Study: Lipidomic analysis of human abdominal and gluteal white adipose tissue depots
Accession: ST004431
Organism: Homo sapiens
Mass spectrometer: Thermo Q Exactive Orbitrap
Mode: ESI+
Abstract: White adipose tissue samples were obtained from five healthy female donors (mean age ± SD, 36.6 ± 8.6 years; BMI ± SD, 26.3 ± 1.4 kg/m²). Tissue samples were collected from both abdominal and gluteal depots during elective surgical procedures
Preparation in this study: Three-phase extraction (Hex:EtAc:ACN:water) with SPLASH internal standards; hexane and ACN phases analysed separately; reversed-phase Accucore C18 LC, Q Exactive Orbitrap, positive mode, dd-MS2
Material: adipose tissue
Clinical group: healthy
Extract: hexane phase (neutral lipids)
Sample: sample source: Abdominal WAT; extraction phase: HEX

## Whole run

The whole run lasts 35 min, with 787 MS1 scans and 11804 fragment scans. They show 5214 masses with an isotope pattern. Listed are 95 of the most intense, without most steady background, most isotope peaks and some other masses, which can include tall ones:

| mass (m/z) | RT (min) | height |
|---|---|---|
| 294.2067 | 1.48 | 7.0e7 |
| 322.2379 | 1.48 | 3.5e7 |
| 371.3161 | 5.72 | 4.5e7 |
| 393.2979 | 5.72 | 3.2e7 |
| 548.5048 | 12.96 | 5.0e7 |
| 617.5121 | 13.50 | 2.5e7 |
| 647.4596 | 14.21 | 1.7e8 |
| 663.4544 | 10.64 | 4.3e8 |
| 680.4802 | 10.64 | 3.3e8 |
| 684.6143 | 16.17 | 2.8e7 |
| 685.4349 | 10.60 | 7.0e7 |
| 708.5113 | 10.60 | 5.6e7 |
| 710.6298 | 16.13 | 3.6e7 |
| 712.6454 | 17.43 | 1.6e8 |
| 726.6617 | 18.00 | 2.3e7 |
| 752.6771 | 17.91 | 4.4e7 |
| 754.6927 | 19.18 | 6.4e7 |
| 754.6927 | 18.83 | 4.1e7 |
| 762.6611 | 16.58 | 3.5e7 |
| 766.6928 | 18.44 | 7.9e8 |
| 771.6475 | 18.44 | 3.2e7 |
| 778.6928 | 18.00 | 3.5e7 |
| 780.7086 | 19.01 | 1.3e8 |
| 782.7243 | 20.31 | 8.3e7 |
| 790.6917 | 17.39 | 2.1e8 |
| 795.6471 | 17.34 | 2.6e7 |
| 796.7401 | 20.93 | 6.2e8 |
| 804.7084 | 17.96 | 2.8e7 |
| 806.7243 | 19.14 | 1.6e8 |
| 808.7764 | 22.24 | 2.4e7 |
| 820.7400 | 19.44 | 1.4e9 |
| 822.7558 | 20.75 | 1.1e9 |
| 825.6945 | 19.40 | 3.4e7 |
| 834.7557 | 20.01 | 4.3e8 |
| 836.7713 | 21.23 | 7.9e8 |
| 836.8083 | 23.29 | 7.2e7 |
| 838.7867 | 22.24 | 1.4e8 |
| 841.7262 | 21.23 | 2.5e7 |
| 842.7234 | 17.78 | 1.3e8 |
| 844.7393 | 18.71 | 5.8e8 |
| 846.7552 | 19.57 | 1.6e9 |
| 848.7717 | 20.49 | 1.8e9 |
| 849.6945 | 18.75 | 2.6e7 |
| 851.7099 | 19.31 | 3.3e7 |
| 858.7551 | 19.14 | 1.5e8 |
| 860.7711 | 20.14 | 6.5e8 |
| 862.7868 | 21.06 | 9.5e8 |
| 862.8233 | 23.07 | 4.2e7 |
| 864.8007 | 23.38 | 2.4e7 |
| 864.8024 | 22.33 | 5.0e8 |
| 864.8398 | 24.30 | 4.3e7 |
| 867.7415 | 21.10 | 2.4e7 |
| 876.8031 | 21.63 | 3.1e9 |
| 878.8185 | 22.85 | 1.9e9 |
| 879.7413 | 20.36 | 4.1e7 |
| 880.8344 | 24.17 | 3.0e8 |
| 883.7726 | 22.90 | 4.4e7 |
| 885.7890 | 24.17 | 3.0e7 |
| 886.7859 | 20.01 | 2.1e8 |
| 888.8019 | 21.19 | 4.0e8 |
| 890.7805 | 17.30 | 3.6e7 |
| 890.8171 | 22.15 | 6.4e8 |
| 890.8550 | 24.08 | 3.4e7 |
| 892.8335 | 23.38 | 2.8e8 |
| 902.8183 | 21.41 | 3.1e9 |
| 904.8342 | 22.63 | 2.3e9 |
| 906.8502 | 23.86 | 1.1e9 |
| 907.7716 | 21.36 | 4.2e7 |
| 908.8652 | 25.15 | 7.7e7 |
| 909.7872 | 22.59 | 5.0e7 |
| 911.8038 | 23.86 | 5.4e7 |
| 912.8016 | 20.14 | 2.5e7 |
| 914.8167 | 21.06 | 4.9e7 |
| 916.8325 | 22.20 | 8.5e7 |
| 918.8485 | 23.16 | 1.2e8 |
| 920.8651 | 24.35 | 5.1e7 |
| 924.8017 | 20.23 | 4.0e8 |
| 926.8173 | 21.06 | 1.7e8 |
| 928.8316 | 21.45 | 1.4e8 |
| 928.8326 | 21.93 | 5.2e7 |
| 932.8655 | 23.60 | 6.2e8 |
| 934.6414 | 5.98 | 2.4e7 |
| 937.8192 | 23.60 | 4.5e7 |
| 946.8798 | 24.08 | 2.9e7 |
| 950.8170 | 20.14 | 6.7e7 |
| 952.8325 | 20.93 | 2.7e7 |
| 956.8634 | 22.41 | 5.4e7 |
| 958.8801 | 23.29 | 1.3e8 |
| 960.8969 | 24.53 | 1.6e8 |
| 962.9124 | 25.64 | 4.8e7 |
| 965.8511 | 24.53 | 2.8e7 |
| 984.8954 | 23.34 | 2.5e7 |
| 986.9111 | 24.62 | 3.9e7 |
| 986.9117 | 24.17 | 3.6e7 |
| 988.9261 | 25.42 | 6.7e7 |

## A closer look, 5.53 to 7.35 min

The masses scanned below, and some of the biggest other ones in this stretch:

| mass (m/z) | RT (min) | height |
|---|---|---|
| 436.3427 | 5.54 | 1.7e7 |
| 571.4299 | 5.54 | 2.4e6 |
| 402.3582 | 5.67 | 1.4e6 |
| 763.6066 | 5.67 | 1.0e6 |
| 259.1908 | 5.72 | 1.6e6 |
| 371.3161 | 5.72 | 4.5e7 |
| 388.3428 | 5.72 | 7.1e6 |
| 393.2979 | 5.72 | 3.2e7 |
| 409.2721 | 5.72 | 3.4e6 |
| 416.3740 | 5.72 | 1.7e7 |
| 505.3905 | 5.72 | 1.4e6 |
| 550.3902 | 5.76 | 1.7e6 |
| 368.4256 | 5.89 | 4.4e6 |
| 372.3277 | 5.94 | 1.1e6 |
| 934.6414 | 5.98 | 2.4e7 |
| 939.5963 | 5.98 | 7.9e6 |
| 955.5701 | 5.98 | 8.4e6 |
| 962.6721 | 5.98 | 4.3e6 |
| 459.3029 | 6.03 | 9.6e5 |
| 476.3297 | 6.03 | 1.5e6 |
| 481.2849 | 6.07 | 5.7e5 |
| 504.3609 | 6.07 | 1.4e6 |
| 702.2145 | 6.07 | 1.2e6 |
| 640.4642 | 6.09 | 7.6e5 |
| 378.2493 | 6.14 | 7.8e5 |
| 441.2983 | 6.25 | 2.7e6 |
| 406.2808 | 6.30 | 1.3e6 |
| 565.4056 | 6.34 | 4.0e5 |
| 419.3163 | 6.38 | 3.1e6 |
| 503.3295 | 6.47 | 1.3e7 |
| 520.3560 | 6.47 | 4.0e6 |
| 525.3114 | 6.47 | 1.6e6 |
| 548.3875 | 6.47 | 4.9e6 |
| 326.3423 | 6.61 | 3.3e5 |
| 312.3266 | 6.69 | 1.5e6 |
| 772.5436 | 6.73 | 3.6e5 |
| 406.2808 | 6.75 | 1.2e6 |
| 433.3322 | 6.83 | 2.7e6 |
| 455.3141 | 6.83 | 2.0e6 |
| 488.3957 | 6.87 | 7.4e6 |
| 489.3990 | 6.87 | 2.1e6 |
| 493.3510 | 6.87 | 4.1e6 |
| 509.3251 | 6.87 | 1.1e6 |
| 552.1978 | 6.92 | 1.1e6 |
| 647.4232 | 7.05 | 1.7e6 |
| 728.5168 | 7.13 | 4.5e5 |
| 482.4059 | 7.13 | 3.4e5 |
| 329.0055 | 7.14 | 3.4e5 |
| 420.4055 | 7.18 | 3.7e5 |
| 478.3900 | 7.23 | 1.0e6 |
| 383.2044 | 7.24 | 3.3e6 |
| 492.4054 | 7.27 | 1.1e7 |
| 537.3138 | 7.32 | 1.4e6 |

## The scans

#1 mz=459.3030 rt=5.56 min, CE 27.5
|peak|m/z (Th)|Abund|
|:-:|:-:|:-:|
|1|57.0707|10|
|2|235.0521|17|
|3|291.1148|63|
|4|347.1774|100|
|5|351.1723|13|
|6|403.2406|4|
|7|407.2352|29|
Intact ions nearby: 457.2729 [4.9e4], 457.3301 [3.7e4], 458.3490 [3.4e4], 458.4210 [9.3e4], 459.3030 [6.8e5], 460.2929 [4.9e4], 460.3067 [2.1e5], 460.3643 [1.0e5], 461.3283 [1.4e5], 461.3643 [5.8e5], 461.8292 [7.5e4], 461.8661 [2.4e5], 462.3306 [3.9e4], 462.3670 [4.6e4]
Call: Tentatively bis(2,4-ditert-butylphenyl) hydrogen phosphite, CC(C)(C)c1ccc(OP(O)Oc2ccc(C(C)(C)C)cc2C(C)(C)C)c(C(C)(C)C)c1 (C28H43O3P, [M+H]+).
Structure candidates for C28H43O3P [M+H]+, most likely first:
- bis(2,4-ditert-butylphenyl) hydrogen phosphite, CC(C)(C)c1ccc(OP(O)Oc2ccc(C(C)(C)C)cc2C(C)(C)C)c(C(C)(C)C)c1, p=60%
- none of these, p=40%
Assigned peaks:
- 57.0707: C4H9+
- 235.0521: C12H12O3P+
- 291.1148: C16H20O3P+
- 347.1774: C20H28O3P+
- 403.2406: C24H36O3P+ (C4H8 lost)

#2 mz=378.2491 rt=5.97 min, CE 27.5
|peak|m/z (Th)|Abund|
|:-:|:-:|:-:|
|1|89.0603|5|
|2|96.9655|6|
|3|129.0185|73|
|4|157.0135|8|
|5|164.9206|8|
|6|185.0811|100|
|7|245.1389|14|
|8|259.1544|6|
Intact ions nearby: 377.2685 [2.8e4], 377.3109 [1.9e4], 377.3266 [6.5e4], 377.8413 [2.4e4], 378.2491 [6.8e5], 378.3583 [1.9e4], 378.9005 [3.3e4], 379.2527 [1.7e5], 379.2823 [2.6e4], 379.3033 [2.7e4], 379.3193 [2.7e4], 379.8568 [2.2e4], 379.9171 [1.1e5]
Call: [M+NH4]+ of C18H32O7, probably Tributyl citrate, CCCCOC(=O)CC(O)(CC(=O)OCCCC)C(=O)OCCCC. Class: Carboxylic acids and derivatives.
Structure candidates for C18H32O7 [M+NH4]+, most likely first:
- Tributyl citrate, CCCCOC(=O)CC(O)(CC(=O)OCCCC)C(=O)OCCCC, p=73%
- tris(2-methylpropyl) 2-hydroxypropane-1,2,3-tricarboxylate, CC(C)COC(=O)CC(O)(CC(=O)OCC(C)C)C(=O)OCC(C)C, p=5%
- dibutyl 2-(1-butylperoxyethenyl)-2-hydroxybutanedioate, C=C(OOCCCC)C(O)(CC(=O)OCCCC)C(=O)OCCCC, p=3%
- none of these, p=19%
Assigned peaks:
- 89.0603: C4H9O2+
- 129.0185: C5H5O4+
- 157.0135: C6H5O5+
- 185.0811: C9H13O4+
- 245.1389: C12H21O5+
- 259.1544: C13H23O5+

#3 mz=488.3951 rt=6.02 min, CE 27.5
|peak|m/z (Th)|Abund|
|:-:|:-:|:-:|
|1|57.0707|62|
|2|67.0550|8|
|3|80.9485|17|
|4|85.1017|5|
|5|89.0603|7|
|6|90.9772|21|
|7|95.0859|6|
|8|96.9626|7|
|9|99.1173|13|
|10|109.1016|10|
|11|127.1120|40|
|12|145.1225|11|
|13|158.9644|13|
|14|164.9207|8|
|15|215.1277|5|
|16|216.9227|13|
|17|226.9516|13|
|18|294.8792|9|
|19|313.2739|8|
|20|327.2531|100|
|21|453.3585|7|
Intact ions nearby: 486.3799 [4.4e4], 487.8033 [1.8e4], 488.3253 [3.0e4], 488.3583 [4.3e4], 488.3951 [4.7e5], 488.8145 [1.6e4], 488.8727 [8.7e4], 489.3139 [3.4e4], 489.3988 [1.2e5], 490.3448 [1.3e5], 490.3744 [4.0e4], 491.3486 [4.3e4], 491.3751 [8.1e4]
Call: The ion is C27H54NO6+.

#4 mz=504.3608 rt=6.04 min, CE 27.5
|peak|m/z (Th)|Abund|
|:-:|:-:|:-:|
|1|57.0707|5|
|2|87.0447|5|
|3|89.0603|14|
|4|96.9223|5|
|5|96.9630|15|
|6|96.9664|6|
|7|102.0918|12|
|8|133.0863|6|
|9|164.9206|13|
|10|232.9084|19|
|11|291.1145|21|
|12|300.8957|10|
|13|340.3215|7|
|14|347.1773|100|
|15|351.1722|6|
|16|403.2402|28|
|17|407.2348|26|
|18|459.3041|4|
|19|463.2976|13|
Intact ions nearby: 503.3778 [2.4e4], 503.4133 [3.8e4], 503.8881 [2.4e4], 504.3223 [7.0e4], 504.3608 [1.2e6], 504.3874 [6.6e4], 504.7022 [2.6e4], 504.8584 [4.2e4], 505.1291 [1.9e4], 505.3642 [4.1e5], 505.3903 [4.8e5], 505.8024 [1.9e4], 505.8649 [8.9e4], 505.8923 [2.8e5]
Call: Small ions: 133.0863 C6H13O3+, 102.0918 C5H12NO+, 89.0603 C4H9O2+.

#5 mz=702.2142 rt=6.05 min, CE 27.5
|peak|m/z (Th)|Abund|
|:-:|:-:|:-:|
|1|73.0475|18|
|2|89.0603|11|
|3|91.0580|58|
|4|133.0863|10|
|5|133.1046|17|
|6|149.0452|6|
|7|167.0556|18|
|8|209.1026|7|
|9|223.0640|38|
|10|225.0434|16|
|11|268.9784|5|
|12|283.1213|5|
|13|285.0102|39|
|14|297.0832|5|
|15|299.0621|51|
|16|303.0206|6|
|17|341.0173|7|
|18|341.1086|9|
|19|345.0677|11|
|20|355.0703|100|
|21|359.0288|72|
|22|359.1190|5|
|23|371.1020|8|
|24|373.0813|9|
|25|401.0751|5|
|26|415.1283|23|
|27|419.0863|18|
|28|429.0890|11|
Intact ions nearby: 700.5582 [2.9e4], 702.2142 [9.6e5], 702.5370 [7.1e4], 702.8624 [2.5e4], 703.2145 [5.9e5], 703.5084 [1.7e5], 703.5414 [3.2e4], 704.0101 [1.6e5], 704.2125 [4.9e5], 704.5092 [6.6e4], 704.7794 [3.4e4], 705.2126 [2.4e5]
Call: Reads as siloxane background ion.

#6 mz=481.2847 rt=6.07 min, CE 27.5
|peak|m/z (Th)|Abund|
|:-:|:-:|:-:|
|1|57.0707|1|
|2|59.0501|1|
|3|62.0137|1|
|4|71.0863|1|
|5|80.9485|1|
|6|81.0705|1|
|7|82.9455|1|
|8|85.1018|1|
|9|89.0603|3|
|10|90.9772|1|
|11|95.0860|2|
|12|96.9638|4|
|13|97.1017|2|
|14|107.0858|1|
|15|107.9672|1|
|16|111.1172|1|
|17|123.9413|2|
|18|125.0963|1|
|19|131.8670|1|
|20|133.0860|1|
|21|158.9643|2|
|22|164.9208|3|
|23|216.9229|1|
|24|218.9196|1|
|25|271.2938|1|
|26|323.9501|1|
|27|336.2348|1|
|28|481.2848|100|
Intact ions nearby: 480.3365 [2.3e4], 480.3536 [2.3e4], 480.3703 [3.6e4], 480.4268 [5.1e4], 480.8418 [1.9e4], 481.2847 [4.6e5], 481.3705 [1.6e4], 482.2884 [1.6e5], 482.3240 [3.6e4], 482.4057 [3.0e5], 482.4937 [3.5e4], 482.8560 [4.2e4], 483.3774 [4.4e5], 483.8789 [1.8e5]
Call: This mass peaks at the same time as that of scan 1, and the two masses fit one molecule, C28H43O3P, as [M+H]+ there and [M+Na]+ here. The ion is then C28H43NaO3P+.

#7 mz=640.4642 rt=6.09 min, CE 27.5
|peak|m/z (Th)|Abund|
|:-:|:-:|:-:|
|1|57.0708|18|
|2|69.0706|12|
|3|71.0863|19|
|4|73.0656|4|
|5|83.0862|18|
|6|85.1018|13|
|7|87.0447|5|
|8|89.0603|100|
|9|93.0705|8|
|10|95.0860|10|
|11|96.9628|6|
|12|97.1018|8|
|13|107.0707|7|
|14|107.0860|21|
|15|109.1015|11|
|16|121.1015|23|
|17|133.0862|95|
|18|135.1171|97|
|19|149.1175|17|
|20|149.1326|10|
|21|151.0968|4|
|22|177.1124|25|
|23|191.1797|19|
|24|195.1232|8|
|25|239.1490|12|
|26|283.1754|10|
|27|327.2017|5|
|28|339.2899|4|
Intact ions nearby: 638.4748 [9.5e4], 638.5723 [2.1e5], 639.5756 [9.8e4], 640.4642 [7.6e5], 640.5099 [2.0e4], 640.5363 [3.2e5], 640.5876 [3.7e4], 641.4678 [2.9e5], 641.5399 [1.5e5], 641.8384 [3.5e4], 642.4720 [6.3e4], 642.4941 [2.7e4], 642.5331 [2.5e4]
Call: Ion formula probably C32H66NO11+. This spectrum alone may not be enough to confirm it.
Assigned peaks:
- 57.0708: C4H9+
- 69.0706: C5H9+
- 71.0863: C5H11+
- 73.0656: C4H9O+
- 83.0862: C6H11+
- 85.1018: C6H13+
- 87.0447: C4H7O2+
- 89.0603: C4H9O2+
- 93.0705: C7H9+
- 95.0860: C7H11+
- 97.1018: C7H13+
- 107.0707: C4H11O3+
- 107.0860: C8H11+
- 109.1015: C8H13+
- 133.0862: C6H13O3+
- 149.1175: C7H17O3+
- 149.1326: C11H17+
- 151.0968: C6H15O4+
- 177.1124: C8H17O4+
- 191.1797: C14H23+
- 195.1232: C8H19O5+
- 283.1754: C12H27O7+
- 327.2017: C14H31O8+
- 339.2899: C21H39O3+

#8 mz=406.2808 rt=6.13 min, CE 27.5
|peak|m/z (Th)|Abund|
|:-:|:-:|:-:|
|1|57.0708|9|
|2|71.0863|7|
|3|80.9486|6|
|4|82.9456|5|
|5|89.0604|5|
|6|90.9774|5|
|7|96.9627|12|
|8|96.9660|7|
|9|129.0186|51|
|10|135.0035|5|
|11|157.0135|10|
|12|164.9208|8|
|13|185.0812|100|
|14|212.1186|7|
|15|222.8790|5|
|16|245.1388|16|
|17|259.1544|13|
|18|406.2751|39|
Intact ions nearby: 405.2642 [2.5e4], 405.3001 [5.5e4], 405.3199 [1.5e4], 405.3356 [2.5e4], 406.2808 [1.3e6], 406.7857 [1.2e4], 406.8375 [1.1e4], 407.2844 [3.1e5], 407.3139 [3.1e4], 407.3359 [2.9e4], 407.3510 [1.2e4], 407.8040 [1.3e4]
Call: Tentatively CCCCCCOC(=O)C(O)(CC(=O)OCCCC)CC(=O)OCCCC or a related isomer (C20H36O7, [M+NH4]+).
Structure candidates for C20H36O7 [M+NH4]+, most likely first:
- CCCCCCOC(=O)C(O)(CC(=O)OCCCC)CC(=O)OCCCC, p=41%
- CCCCCCOC(=O)CC(O)(CC(=O)OCCCC)C(=O)OCCCC (in silico), p=7%
- none of these, p=52%
Assigned peaks:
- 57.0708: C4H9+
- 71.0863: C5H11+
- 89.0604: C4H9O2+
- 129.0186: C5H5O4+
- 157.0135: C6H5O5+
- 185.0812: C9H13O4+
- 245.1388: C12H21O5+
- 259.1544: C13H23O5+

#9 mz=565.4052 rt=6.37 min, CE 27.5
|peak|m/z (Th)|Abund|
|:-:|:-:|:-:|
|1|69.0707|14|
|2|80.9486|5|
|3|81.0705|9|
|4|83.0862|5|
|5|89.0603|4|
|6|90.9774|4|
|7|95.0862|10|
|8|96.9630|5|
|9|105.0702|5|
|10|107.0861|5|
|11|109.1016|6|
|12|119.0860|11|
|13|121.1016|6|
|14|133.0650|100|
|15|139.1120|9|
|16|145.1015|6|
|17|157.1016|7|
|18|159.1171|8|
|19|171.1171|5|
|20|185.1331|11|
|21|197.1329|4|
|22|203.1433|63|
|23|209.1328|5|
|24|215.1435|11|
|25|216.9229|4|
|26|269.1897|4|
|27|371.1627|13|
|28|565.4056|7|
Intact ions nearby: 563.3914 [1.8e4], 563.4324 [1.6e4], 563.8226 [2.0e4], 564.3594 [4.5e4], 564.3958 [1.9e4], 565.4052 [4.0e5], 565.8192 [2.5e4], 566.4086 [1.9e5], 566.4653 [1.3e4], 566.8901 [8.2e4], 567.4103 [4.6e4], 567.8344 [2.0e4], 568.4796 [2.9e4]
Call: Tentative: Canthaxanthin (Euglenanone) (C40H52O2, [M+H]+), CC(C=CC=C(C)C=CC1=C(C)C(=O)CCC1(C)C)=CC=CC=C(C)C=CC=C(C)C=CC1=C(C)C(=O)CCC1(C)C, or a close isomer.
Assigned peaks:
- 69.0707: C5H9+
- 81.0705: C6H9+
- 95.0862: C7H11+
- 105.0702: C8H9+
- 107.0861: C8H11+
- 109.1016: C8H13+
- 119.0860: C9H11+
- 133.0650: C9H9O+
- 139.1120: C9H15O+
- 145.1015: C11H13+
- 157.1016: C12H13+
- 159.1171: C12H15+
- 171.1171: C13H15+
- 185.1331: C14H17+
- 197.1329: C15H17+
- 203.1433: C14H19O+
- 209.1328: C16H17+
- 215.1435: C15H19O+
- 565.4056: precursor

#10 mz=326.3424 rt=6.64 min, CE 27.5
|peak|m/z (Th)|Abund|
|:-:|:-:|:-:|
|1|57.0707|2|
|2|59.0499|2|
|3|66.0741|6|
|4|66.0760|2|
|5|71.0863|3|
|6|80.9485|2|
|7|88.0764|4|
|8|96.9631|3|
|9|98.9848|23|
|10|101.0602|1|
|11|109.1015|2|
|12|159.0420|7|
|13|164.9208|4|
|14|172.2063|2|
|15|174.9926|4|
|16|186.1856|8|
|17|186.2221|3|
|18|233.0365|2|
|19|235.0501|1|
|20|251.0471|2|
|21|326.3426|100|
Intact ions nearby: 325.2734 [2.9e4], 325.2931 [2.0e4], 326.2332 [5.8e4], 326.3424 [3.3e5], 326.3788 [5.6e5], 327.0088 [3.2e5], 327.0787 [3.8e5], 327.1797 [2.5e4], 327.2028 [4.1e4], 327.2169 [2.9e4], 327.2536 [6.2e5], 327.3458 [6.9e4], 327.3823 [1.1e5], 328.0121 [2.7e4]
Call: Ion formula probably C21H44NO+. This spectrum alone may not be enough to confirm it. The spectrum may be mixed.

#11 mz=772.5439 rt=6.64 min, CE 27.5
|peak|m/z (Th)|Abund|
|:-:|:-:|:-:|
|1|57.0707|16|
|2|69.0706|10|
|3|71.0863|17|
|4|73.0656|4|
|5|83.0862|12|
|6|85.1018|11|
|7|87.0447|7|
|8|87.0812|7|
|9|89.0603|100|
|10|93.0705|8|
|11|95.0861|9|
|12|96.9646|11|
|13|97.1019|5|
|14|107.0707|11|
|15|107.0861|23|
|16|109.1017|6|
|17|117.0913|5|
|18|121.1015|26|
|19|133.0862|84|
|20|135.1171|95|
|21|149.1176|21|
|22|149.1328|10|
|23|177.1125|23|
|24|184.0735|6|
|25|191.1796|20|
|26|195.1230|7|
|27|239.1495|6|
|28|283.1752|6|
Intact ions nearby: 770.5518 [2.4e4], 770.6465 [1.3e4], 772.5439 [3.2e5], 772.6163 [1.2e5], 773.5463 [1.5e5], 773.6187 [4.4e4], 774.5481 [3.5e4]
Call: Small ions: 149.1328 C11H17+, 149.1176 C7H17O3+, 133.0862 C6H13O3+, 109.1017 C8H13+, 107.0861 C8H11+, 107.0707 C4H11O3+, 95.0861 C7H11+, 93.0705 C7H9+, 89.0603 C4H9O2+, 87.0812 C5H11O+, 87.0447 C4H7O2+, 85.1018 C6H13+, 83.0862 C6H11+, 71.0863 C5H11+, 69.0706 C5H9+, 57.0707 C4H9+.

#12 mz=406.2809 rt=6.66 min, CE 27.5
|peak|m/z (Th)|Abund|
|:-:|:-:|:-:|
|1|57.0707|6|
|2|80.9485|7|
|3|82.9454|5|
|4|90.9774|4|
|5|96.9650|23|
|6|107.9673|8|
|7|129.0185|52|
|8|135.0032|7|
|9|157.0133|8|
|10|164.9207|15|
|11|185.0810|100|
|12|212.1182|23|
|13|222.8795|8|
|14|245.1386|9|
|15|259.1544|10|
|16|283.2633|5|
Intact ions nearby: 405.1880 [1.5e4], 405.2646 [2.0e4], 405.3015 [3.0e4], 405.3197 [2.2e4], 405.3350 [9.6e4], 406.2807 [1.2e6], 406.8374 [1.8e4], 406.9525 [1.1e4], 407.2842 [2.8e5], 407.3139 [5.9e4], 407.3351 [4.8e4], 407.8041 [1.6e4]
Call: Likely formula C20H36O7 ([M+NH4]+, ion C20H40NO7+). Class: Carboxylic acids and derivatives.
Structure candidates for C20H36O7 [M+NH4]+, most likely first:
- CCCCCCOC(=O)C(O)(CC(=O)OCCCC)CC(=O)OCCCC, p=20%
- CCCCCCOC(=O)CC(O)(CC(=O)OCCCC)C(=O)OCCCC (in silico), p=12%
- none of these, p=68%
Assigned peaks:
- 57.0707: C4H9+
- 129.0185: C5H5O4+
- 157.0133: C6H5O5+
- 185.0810: C9H13O4+
- 245.1386: C12H21O5+
- 259.1544: C13H23O5+

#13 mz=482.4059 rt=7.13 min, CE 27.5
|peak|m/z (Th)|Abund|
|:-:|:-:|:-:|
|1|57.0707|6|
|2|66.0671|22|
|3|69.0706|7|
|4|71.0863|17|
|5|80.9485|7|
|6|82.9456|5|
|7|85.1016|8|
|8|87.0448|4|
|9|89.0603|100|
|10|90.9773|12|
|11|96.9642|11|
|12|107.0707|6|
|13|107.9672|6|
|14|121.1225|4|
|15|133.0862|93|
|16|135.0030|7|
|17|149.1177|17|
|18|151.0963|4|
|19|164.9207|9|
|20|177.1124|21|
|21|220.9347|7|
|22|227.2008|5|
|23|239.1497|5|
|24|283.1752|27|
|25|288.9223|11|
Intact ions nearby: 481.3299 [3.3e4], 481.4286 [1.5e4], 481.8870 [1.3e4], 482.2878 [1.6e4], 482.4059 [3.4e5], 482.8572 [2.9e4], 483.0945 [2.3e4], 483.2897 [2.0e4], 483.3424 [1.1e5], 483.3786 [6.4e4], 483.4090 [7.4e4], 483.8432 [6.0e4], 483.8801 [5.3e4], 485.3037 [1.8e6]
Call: Likely formula C25H52O7 ([M+NH4]+, ion C25H56NO7+).
Structure candidates for C25H52O7 [M+NH4]+, most likely first:
- CCCCCCCCCCCCCOCCOCCOCCOCCOCCOCCO, p=14%
- CCCCCCCCCCCC(C)OCCOCCOCCOCCOCCOCCO (in silico), p=8%
- none of these, p=78%
Assigned peaks:
- 57.0707: C4H9+
- 69.0706: C5H9+
- 71.0863: C5H11+
- 85.1016: C6H13+
- 87.0448: C4H7O2+
- 107.0707: C4H11O3+
- 149.1177: C7H17O3+
- 151.0963: C6H15O4+
- 227.2008: C14H27O2+
- 239.1497: C10H23O6+

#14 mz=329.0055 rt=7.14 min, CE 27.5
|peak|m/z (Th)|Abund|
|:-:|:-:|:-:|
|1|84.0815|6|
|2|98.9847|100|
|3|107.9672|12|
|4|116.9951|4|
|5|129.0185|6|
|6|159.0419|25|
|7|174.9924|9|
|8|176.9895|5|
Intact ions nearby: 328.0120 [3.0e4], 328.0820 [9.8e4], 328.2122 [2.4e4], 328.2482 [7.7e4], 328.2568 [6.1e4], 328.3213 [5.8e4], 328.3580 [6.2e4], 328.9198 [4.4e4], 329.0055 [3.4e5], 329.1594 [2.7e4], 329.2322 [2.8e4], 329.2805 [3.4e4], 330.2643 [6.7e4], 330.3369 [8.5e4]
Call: Ion formula probably C9H19Cl3O4P+. The selected precursor is its M+2 isotope peak.

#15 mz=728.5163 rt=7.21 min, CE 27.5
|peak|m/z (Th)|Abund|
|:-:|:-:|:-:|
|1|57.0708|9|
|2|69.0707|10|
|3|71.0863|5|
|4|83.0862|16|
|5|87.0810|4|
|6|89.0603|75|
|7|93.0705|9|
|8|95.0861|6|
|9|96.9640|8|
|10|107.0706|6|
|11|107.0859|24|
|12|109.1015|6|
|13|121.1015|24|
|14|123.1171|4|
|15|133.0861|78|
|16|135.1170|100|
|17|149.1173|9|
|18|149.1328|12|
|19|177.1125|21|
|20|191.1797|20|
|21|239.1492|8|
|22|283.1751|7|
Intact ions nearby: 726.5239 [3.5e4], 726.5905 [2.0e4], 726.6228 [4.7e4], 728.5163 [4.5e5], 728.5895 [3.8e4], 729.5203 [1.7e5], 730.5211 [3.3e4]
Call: Ion formula probably C36H74NO13+. This spectrum alone may not be enough to confirm it.
Structure candidates for C36H70O13 [M+NH4]+, most likely first:
- CCCCCCCCCC(=O)OCCOCCOCCOCCOCCOCCOCCOCCOCCOCCOC(=O)CCCCC, p=12%
- CCCCC(CC)C(=O)OCCOCCOCCOCCOCCOCCOCCOCCOCCOCCOC(=O)C(CC)CCCC, p=8%
- CCCCCCCC(=O)OCCOCCOCCOCCOCCOCCOCCOCCOCCOCCOC(=O)C(CC)CCCC, p=4%
- none of these, p=76%
Assigned peaks:
- 57.0708: C4H9+
- 69.0707: C5H9+
- 71.0863: C5H11+
- 83.0862: C6H11+
- 87.0810: C5H11O+
- 89.0603: C4H9O2+
- 93.0705: C7H9+
- 95.0861: C7H11+
- 107.0706: C4H11O3+
- 107.0859: C8H11+
- 109.1015: C8H13+
- 133.0861: C6H13O3+
- 149.1173: C7H17O3+
- 149.1328: C11H17+
- 177.1125: C8H17O4+
- 191.1797: C14H23+
- 239.1492: C10H23O6+

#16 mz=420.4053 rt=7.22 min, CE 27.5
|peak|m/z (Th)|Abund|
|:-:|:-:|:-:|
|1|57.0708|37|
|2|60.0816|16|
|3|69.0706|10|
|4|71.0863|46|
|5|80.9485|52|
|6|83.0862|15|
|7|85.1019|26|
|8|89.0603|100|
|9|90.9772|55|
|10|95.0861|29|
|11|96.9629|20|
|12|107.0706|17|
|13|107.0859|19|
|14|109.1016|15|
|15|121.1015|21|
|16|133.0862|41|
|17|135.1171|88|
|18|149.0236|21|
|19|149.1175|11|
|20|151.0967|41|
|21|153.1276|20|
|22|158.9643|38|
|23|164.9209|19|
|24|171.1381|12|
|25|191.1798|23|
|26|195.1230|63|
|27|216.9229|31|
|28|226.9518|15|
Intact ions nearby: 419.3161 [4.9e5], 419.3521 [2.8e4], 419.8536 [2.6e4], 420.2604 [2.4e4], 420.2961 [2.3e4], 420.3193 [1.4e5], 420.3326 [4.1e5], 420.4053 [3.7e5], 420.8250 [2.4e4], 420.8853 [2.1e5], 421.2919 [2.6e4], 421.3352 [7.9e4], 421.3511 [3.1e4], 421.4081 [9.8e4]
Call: Tentatively 2-[2-(2-octadecoxyethoxy)ethoxy]ethanol, CCCCCCCCCCCCCCCCCCOCCOCCOCCO or a related isomer (C24H50O4, [M+NH4]+). The spectrum may be mixed.
Assigned peaks:
- 57.0708: C4H9+
- 69.0706: C5H9+
- 71.0863: C5H11+
- 83.0862: C6H11+
- 85.1019: C6H13+
- 95.0861: C7H11+
- 107.0706: C4H11O3+
- 107.0859: C8H11+
- 109.1016: C8H13+
- 149.1175: C7H17O3+
- 151.0967: C6H15O4+
- 153.1276: C10H17O+
- 171.1381: C10H19O2+
- 191.1798: C14H23+

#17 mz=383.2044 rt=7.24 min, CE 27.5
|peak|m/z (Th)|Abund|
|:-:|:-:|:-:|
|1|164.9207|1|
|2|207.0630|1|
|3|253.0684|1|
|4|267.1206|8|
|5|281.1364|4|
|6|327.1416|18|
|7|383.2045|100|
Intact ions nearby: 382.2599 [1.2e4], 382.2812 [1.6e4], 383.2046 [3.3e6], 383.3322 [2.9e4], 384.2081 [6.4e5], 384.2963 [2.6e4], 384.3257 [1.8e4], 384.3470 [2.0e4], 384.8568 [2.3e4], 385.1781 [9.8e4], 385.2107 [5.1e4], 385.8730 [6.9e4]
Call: The ion is C18H32NaO7+.

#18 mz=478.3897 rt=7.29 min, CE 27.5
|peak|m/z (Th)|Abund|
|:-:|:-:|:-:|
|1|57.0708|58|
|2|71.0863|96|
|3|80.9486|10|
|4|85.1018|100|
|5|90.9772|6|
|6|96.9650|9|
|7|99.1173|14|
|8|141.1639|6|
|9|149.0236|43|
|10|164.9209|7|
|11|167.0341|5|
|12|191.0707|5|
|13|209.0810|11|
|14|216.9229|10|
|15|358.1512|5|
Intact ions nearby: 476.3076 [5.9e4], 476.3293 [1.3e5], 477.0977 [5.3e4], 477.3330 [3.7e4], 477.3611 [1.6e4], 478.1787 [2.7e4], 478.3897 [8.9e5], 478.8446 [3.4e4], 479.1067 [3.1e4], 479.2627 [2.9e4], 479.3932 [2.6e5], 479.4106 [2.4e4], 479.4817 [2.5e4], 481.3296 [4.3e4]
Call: Ion formula probably C29H52NO4+.
Structure candidates for C29H48O4 [M+NH4]+, most likely first:
- 1-O-decyl 2-O-undecyl benzene-1,2-dicarboxylate, CCCCCCCCCCCOC(=O)c1ccccc1C(=O)OCCCCCCCCCC, p=12%
- 2-O-octadecyl 1-O-propyl benzene-1,2-dicarboxylate, CCCCCCCCCCCCCCCCCCOC(=O)c1ccccc1C(=O)OCCC, p=3%
- none of these, p=85%
Assigned peaks:
- 57.0708: C4H9+
- 71.0863: C5H11+
- 85.1018: C6H13+
- 99.1173: C7H15+
- 141.1639: C10H21+
- 149.0236: C8H5O3+
- 167.0341: C8H7O4+
- 191.0707: C11H11O3+
- 209.0810: C11H13O4+

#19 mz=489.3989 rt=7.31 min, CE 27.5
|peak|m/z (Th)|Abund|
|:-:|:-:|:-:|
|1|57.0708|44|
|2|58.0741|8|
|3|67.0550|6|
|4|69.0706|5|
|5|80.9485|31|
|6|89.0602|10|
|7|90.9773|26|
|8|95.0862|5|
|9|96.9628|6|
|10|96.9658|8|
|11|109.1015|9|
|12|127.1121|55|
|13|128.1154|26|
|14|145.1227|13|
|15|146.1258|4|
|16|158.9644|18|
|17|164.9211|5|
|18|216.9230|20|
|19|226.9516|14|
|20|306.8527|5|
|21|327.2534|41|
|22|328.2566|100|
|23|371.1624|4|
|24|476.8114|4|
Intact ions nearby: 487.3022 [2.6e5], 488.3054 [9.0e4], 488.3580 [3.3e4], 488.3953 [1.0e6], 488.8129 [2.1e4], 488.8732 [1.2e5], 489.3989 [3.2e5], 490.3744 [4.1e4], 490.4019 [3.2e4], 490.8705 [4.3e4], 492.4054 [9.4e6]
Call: The ion is C27H54NO6+. The selected precursor is its M+1 isotope peak.

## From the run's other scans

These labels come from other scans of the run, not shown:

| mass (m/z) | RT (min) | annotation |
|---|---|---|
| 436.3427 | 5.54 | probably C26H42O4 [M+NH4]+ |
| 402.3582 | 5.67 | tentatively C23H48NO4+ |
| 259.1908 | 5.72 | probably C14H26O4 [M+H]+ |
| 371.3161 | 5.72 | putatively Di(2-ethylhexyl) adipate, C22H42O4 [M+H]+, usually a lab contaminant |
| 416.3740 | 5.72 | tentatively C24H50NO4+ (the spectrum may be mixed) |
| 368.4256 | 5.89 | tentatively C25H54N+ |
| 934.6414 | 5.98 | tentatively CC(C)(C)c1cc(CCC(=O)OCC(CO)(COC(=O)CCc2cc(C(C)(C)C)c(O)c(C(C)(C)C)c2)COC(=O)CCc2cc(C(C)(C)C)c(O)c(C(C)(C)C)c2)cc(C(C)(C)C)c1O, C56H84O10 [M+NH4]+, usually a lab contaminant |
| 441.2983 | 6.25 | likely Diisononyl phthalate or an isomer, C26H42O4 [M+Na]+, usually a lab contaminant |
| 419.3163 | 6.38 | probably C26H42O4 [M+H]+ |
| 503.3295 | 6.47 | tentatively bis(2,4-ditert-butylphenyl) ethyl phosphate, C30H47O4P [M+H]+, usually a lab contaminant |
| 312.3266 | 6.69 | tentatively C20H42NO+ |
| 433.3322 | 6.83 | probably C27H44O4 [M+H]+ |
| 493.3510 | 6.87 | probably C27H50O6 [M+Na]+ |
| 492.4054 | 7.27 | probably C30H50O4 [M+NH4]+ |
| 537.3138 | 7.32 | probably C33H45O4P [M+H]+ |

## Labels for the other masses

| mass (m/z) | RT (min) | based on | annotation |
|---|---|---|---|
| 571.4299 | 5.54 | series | probably an ethoxylated polymer, in a series 44.026 Da apart in neutral mass |
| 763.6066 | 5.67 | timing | probably [2M+Na]+ of the molecule that gives 371.3161 (putatively Di(2-ethylhexyl) adipate), usually a lab contaminant |
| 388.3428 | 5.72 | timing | probably [M+NH4]+ of the molecule that gives 371.3161 (putatively Di(2-ethylhexyl) adipate), usually a lab contaminant |
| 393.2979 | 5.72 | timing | probably [M+Na]+ of the molecule that gives 371.3161 (putatively Di(2-ethylhexyl) adipate), usually a lab contaminant |
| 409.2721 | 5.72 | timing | probably [M+K]+ of the molecule that gives 371.3161 (putatively Di(2-ethylhexyl) adipate), usually a lab contaminant |
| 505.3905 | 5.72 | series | probably an ethoxylated polymer, in a series 44.026 Da apart in neutral mass |
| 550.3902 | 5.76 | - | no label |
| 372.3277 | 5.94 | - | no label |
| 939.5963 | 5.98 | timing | probably [M+Na]+ of the molecule that gives 934.6414 (C56H84O10), usually a lab contaminant |
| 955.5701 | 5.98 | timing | probably [M+K]+ of the molecule that gives 934.6414 (C56H84O10), usually a lab contaminant |
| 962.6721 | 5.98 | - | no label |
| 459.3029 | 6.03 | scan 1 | tentatively bis(2,4-ditert-butylphenyl) hydrogen phosphite, C28H43O3P [M+H]+, usually a lab contaminant |
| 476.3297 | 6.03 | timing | probably [M+NH4]+ of the molecule that gives 459.3029 (C28H43O3P), usually a lab contaminant |
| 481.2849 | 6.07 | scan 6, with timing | probably [M+Na]+ of the molecule that gives 459.3029 (C28H43O3P), usually a lab contaminant |
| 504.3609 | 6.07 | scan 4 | no label |
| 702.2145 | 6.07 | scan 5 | probably a siloxane background ion |
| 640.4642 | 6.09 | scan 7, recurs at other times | tentatively C32H66NO11+ (perhaps background, or a peak's tail) |
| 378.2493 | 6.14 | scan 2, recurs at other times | likely Tributyl citrate, C18H32O7 [M+NH4]+, usually a lab contaminant (perhaps background, or a peak's tail) |
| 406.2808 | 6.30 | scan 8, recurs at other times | tentatively CCCCCCOC(=O)C(O)(CC(=O)OCCCC)CC(=O)OCCCC or an isomer, C20H36O7 [M+NH4]+, usually a lab contaminant (perhaps background, or a peak's tail) |
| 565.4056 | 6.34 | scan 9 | tentatively Canthaxanthin (Euglenanone) or an isomer, C40H52O2 [M+H]+ |
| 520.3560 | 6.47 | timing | probably [M+NH4]+ of the molecule that gives 503.3295 (tentatively bis(2,4-ditert-butylphenyl) ethyl phosphate), usually a lab contaminant |
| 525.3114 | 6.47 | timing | probably [M+Na]+ of the molecule that gives 503.3295 (tentatively bis(2,4-ditert-butylphenyl) ethyl phosphate), usually a lab contaminant |
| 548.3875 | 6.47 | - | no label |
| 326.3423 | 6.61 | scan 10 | tentatively C21H44NO+ (the spectrum may be mixed) |
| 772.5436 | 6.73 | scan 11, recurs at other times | no label (perhaps background, or a peak's tail) |
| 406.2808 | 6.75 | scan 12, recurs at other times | probably C20H36O7 [M+NH4]+ (perhaps background, or a peak's tail) |
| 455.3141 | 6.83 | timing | probably [M+Na]+ of the molecule that gives 433.3322 (C27H44O4) |
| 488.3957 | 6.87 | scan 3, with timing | probably [M+NH4]+ of the molecule that gives 493.3510 (C27H50O6) |
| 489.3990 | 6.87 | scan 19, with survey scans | probably an isotope peak of 488.3957 |
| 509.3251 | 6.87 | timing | probably [M+K]+ of the molecule that gives 493.3510 (C27H50O6) |
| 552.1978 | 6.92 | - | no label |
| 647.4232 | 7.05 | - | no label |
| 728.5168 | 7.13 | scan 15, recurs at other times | tentatively C36H74NO13+ (perhaps background, or a peak's tail) |
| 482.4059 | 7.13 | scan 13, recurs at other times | probably C25H52O7 [M+NH4]+ (perhaps background, or a peak's tail) |
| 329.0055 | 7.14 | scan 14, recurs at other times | perhaps an isotope peak of C9H19Cl3O4P+ (perhaps background, or a peak's tail) |
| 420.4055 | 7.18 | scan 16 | tentatively 2-[2-(2-octadecoxyethoxy)ethoxy]ethanol or an isomer, C24H50O4 [M+NH4]+ (the spectrum may be mixed), usually a lab contaminant |
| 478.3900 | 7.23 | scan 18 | tentatively C29H52NO4+ |
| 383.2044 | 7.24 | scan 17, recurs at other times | probably C18H32NaO7+ (perhaps background, or a peak's tail) |

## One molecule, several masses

- At 5.72 min, 5 masses probably come from one molecule, putatively Di(2-ethylhexyl) adipate (C22H42O4), usually a lab contaminant: 371.3161 [M+H]+, 393.2979 [M+Na]+, 388.3428 [M+NH4]+, 409.2721 [M+K]+ and 763.6066 [2M+Na]+.
- At 5.98 min, 3 masses probably come from one molecule, tentatively CC(C)(C)c1cc(CCC(=O)OCC(CO)(COC(=O)CCc2cc(C(C)(C)C)c(O)c(C(C)(C)C)c2)COC(=O)CCc2cc(C(C)(C)C)c(O)c(C(C)(C)C)c2)cc(C(C)(C)C)c1O (C56H84O10), usually a lab contaminant: 934.6414 [M+NH4]+, 939.5963 [M+Na]+ and 955.5701 [M+K]+.
- At 6.03 min, 3 masses probably come from one molecule, tentatively bis(2,4-ditert-butylphenyl) hydrogen phosphite (C28H43O3P), usually a lab contaminant: 459.3029 [M+H]+, 481.2849 [M+Na]+ and 476.3297 [M+NH4]+.
- At 6.47 min, 3 masses probably come from one molecule, tentatively bis(2,4-ditert-butylphenyl) ethyl phosphate (C30H47O4P), usually a lab contaminant: 503.3295 [M+H]+, 525.3114 [M+Na]+ and 520.3560 [M+NH4]+.
- At 6.83 min, 2 masses probably come from one molecule, C27H44O4: 433.3322 [M+H]+ and 455.3141 [M+Na]+.
- At 6.87 min, 3 masses probably come from one molecule, C27H50O6: 493.3510 [M+Na]+, 488.3957 [M+NH4]+ and 509.3251 [M+K]+.